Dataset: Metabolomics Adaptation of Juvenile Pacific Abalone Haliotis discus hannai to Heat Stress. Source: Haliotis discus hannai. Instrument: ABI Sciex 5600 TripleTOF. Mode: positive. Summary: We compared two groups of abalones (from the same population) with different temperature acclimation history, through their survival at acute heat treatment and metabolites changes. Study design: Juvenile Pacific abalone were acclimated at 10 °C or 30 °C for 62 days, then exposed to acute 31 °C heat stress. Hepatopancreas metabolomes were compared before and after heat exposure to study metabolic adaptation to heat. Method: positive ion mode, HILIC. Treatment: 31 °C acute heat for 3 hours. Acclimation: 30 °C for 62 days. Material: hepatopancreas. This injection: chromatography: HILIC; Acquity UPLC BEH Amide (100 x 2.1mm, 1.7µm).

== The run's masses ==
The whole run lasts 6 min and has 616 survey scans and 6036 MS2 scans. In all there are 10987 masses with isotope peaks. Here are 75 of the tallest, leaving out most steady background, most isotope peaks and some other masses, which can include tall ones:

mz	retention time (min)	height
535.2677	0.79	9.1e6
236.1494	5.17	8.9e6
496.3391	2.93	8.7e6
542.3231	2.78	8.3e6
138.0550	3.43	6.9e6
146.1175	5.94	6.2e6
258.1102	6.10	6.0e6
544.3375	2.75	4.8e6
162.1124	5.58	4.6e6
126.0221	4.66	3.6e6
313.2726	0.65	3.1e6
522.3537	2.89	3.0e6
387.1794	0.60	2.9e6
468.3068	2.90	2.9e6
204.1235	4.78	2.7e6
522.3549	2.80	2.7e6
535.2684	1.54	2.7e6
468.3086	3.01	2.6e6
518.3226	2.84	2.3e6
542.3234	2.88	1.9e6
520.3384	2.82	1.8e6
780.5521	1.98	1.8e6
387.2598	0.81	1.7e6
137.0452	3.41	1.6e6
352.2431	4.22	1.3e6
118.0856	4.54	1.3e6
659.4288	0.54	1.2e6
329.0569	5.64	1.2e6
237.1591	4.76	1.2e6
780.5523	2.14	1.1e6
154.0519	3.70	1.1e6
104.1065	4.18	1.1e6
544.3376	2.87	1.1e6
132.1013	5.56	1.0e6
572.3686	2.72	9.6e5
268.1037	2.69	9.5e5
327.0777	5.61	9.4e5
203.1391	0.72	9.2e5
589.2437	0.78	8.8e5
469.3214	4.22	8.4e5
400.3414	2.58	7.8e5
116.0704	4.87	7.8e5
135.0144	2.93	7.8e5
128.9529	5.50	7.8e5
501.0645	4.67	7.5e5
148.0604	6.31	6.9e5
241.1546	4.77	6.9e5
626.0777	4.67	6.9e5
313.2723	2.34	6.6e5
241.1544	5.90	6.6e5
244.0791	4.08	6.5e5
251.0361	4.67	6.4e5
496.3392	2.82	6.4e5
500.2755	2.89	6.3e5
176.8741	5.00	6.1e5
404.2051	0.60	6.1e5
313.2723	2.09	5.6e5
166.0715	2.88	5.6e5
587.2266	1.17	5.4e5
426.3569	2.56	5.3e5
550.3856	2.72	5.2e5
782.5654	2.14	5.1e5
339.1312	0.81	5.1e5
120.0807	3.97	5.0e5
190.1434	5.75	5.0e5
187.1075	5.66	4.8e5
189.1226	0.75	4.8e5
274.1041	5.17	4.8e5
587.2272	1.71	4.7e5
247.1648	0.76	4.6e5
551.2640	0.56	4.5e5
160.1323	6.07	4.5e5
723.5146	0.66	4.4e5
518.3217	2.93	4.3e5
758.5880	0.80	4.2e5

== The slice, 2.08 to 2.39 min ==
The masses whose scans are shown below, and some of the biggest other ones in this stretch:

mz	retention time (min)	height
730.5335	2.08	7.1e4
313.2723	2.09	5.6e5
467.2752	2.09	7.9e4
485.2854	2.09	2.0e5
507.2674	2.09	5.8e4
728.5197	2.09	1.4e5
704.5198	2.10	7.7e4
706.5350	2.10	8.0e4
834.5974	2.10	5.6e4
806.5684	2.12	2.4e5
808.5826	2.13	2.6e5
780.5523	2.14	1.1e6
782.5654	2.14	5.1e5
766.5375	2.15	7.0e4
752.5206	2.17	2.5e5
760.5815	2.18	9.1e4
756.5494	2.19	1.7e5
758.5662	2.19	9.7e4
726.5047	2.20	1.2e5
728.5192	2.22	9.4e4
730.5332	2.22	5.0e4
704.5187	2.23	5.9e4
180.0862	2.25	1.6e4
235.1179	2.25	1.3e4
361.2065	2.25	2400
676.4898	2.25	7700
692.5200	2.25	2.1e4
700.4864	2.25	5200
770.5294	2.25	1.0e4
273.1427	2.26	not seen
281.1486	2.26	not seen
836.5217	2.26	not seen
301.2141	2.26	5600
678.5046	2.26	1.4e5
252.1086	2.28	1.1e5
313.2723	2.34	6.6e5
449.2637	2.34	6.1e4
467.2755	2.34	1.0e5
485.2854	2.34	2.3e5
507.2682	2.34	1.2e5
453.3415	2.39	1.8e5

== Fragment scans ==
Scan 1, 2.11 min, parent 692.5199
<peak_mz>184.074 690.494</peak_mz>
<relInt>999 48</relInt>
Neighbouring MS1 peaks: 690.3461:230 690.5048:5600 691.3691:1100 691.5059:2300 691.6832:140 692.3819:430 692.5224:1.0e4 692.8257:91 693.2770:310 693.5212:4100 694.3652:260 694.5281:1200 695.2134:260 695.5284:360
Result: Fragments are those of a phosphatidylcholine. Mass fits PC 29:0, C37H74NO8P, as [M+H]+.
Annotated peaks: 184.074 = C5H15NO4P+

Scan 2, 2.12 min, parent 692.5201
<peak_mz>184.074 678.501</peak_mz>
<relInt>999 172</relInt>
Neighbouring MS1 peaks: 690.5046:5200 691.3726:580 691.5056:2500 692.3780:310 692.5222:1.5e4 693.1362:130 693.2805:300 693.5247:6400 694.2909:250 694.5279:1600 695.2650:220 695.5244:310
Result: C37H75NO8P+; most likely C37H74NO8P as [M+H]+. No structure assigned. Estimated probability 0.98. Class: Glycerophospholipids.
Annotated peaks: 184.074 = C5H15NO4P+

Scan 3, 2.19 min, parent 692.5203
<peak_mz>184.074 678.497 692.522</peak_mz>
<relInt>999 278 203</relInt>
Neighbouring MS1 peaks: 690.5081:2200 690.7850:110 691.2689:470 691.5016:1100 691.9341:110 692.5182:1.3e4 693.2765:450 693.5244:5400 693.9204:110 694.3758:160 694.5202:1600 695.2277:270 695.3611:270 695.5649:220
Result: Probably PC 29:0, C37H74NO8P, as [M+H]+. Estimated probability 0.81.
Annotated peaks: 692.522 = C37H75NO8P+ (precursor) | 184.074 = C5H15NO4P+

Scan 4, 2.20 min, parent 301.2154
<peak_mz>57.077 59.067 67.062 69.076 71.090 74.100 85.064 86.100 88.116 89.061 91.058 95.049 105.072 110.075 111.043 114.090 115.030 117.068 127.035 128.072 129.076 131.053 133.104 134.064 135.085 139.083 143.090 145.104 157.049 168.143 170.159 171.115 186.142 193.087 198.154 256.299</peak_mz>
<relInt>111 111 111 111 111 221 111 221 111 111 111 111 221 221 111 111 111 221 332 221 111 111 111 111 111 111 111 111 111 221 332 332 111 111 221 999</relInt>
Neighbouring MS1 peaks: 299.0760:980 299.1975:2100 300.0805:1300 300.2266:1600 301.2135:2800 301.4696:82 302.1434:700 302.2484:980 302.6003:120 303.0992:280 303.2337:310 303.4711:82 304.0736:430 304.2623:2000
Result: Tentative composition C20H29O2+. Some main peaks are unassigned, so the spectrum may be mixed.

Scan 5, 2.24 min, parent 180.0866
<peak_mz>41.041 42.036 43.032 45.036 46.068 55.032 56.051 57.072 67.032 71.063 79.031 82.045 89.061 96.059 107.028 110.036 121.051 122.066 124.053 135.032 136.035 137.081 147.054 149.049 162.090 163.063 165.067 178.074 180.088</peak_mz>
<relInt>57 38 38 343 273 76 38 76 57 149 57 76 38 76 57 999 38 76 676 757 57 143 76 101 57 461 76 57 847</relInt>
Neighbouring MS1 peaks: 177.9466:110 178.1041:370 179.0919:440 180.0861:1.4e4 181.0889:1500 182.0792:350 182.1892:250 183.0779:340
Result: C7H10N5O+; most likely C7H9N5O as [M+H]+. No structure assigned. Estimated probability 0.96.
Annotated peaks: 180.088 = C7H10N5O+ (precursor) | 163.063 = C7H7N4O+ | 135.032 = C5H3N4O+ | 110.036 = C4H4N3O+
Chance of each structure for C7H9N5O [M+H]+: CN(C)c1nc2nc[nH]c2c(=O)[nH]1: 0.16 | other: 0.84

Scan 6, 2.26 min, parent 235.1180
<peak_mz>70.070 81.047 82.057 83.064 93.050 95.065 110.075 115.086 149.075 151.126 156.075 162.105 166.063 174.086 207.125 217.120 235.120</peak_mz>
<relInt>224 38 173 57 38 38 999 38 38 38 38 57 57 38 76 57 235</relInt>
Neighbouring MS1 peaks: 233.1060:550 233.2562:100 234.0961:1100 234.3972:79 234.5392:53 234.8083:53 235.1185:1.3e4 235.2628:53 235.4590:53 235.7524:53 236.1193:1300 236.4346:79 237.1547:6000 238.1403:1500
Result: Tentative composition C11H15N4O2+. This spectrum alone may not be enough to confirm it. Estimated probability 0.53.
Annotated peaks: 235.120 = C11H15N4O2+ (precursor) | 207.125 = C10H15N4O+ | 166.063 = C7H8N3O2+ | 162.105 = C9H12N3+
Chance of each structure for C11H14N4O2 [M+H]+: Cyclo(his-pro), O=C1C(Cc2cnc[nH]2)N=C(O)C2CCCN12: 0.39 | other: 0.61

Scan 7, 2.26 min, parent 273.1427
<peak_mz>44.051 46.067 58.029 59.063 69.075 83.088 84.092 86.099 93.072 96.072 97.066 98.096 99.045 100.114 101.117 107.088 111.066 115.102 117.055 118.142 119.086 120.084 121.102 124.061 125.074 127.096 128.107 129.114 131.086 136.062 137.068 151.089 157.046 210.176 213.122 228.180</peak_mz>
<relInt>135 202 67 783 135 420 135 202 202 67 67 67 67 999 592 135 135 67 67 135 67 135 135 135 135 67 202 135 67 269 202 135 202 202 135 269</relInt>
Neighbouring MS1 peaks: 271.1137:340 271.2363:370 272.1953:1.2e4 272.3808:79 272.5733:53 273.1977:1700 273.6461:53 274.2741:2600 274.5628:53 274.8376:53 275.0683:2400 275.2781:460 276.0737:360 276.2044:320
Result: Fragments with one fitting formula: 117.055 C5H9O3+, 111.066 C4H7N4+, 107.088 C8H11+, 98.096 C6H12N+, 93.072 C7H9+, 86.099 C5H12N+, 58.029 C2H4NO+, 44.051 C2H6N+. Formula: undetermined. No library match.

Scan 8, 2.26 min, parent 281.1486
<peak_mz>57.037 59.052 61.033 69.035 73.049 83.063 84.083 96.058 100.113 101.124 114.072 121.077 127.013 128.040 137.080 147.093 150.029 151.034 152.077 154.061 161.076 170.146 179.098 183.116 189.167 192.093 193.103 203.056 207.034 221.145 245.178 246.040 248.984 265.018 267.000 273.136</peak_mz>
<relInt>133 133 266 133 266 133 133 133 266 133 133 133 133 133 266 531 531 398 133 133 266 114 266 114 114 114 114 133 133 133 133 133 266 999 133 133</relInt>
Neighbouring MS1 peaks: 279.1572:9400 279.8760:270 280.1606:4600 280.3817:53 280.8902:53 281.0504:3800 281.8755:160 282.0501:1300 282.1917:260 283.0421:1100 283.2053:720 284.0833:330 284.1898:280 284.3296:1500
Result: Fragments with one fitting formula: 100.113 C6H14N+, 84.083 C5H10N+, 69.035 C4H5O+. Formula: undetermined. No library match.

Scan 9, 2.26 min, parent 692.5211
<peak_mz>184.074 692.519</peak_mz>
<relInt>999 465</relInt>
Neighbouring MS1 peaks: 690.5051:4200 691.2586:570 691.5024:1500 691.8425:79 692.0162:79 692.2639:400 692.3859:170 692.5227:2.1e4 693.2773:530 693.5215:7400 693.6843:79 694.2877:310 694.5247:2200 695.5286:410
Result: Probably PC 29:0, C37H74NO8P, as [M+H]+. Estimated probability 0.81.
Annotated peaks: 184.074 = C5H15NO4P+

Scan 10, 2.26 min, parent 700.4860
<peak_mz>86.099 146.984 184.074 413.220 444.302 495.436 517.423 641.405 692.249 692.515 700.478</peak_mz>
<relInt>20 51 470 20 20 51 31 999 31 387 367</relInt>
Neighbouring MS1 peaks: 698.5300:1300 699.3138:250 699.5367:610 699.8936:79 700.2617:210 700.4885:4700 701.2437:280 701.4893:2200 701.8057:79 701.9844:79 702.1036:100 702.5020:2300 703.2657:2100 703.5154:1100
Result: Tentative composition C38H71NO8P+. A better scan would help confirm this.

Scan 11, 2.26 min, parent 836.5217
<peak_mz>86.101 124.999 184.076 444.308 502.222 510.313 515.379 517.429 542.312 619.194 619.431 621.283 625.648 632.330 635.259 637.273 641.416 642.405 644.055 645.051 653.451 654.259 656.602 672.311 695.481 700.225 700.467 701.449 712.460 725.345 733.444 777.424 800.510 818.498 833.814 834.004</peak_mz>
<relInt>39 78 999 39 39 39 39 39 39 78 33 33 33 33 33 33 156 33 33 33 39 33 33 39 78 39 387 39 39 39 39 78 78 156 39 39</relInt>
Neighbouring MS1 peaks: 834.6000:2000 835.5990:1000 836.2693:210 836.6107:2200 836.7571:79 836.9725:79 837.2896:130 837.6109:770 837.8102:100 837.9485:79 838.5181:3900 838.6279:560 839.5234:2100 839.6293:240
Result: Tentative composition C44H80KNO9P+. This ion alone may not settle the call. Estimated probability 0.68.
Annotated peaks: 641.416 = C37H63KO4P+

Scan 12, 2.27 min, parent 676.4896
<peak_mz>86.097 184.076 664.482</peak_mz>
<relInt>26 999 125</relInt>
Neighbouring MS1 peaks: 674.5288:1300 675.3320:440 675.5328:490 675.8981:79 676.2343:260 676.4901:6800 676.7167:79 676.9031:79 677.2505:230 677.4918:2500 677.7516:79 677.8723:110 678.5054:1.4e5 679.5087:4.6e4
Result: Lipid: PC 28:1 (C36H70NO8P, [M+H]+).

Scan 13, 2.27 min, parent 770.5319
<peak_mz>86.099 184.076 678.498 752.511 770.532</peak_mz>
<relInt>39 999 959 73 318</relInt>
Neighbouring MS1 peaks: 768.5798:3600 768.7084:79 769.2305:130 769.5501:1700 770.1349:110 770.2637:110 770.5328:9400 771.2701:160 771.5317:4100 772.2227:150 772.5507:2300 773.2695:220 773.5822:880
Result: Probably PC 34:4;O, C42H76NO9P, as [M+H]+. Estimated probability 0.82.

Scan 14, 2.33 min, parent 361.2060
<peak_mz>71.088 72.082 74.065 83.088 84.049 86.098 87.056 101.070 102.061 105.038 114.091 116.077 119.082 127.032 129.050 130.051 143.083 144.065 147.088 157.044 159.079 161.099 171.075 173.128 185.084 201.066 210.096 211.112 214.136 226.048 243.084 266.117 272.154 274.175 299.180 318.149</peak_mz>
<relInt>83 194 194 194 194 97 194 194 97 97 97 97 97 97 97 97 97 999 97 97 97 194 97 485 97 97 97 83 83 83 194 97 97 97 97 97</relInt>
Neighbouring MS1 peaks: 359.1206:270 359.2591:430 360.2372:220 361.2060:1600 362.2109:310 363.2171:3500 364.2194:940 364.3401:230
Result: Tentative composition C15H29N4O6+. This spectrum alone may not be enough to confirm it. Estimated probability 0.54.
Annotated peaks: 266.117 = C12H16N3O4+ | 214.136 = C13H16N3+ | 173.128 = C8H17N2O2+ | 161.099 = C11H13O+ | 159.079 = C6H11N2O3+ | 147.088 = C4H11N4O2+ | 143.083 = C6H11N2O2+ | 130.051 = C5H8NO3+ | 119.082 = C4H11N2O2+ | 114.091 = C6H12NO+ | 87.056 = C3H7N2O+ | 86.098 = C5H12N+ | 72.082 = C4H10N+

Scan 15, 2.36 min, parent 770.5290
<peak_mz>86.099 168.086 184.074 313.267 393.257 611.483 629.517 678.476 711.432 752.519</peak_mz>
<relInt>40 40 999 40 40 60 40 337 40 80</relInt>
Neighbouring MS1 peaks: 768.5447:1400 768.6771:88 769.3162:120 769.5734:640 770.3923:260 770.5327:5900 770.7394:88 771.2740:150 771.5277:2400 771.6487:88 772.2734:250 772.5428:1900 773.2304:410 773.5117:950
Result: C42H77NO9P+; most likely C42H76NO9P as [M+H]+. No structure assigned. Estimated probability 0.75. Class: Glycerophospholipids.
Annotated peaks: 678.476 = C35H69NO9P+ | 611.483 = C36H68O5P+ | 184.074 = C5H15NO4P+

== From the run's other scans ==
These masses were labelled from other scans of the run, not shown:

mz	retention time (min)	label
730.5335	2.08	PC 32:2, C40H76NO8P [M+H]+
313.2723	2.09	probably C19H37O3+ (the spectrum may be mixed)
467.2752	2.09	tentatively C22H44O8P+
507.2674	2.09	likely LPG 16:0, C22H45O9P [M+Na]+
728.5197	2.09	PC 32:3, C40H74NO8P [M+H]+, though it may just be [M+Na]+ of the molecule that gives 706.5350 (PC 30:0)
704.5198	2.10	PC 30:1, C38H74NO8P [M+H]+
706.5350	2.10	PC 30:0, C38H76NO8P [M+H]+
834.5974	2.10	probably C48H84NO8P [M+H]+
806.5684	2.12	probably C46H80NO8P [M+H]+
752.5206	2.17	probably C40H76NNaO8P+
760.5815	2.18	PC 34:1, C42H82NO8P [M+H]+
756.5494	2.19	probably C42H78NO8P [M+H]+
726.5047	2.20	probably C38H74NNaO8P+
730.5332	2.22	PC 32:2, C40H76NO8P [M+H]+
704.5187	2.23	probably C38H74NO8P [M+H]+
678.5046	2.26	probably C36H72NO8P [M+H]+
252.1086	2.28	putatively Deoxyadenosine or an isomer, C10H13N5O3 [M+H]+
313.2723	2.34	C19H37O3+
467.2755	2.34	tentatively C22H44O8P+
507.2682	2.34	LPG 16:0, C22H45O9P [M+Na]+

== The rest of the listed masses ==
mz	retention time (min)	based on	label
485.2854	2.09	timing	probably [M+H]+ of the molecule that gives 507.2674 (likely LPG 16:0)
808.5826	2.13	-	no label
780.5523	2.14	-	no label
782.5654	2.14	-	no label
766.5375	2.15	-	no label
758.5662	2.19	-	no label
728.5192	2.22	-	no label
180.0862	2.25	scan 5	probably C7H9N5O [M+H]+
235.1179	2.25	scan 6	tentatively C11H15N4O2+
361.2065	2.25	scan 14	tentatively C15H29N4O6+
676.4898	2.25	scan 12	PC 28:1, C36H70NO8P [M+H]+
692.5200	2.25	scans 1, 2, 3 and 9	PC 29:0, C37H74NO8P [M+H]+
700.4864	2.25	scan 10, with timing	tentatively C38H71NO8P+, though it may just be [M+Na]+ of the molecule that gives 678.5046 (C36H72NO8P)
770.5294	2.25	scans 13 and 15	likely PC 34:4;O, C42H76NO9P [M+H]+
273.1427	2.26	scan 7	no label
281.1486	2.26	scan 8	no label
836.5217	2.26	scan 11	tentatively C44H80KNO9P+ (not in the survey scan, so doubtful)
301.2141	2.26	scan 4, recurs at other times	tentatively C20H29O2+ (the spectrum may be mixed) (perhaps background, or a peak's tail)
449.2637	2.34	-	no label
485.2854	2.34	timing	probably [M+H]+ of the molecule that gives 507.2682 (LPG 16:0)
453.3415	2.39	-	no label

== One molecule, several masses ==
- At 2.09 min, 2 masses probably come from one molecule, likely LPG 16:0 (C22H45O9P): 507.2674 [M+Na]+ and 485.2854 [M+H]+.
- At 2.34 min, 2 masses probably come from one molecule, LPG 16:0 (C22H45O9P): 507.2682 [M+Na]+ and 485.2854 [M+H]+.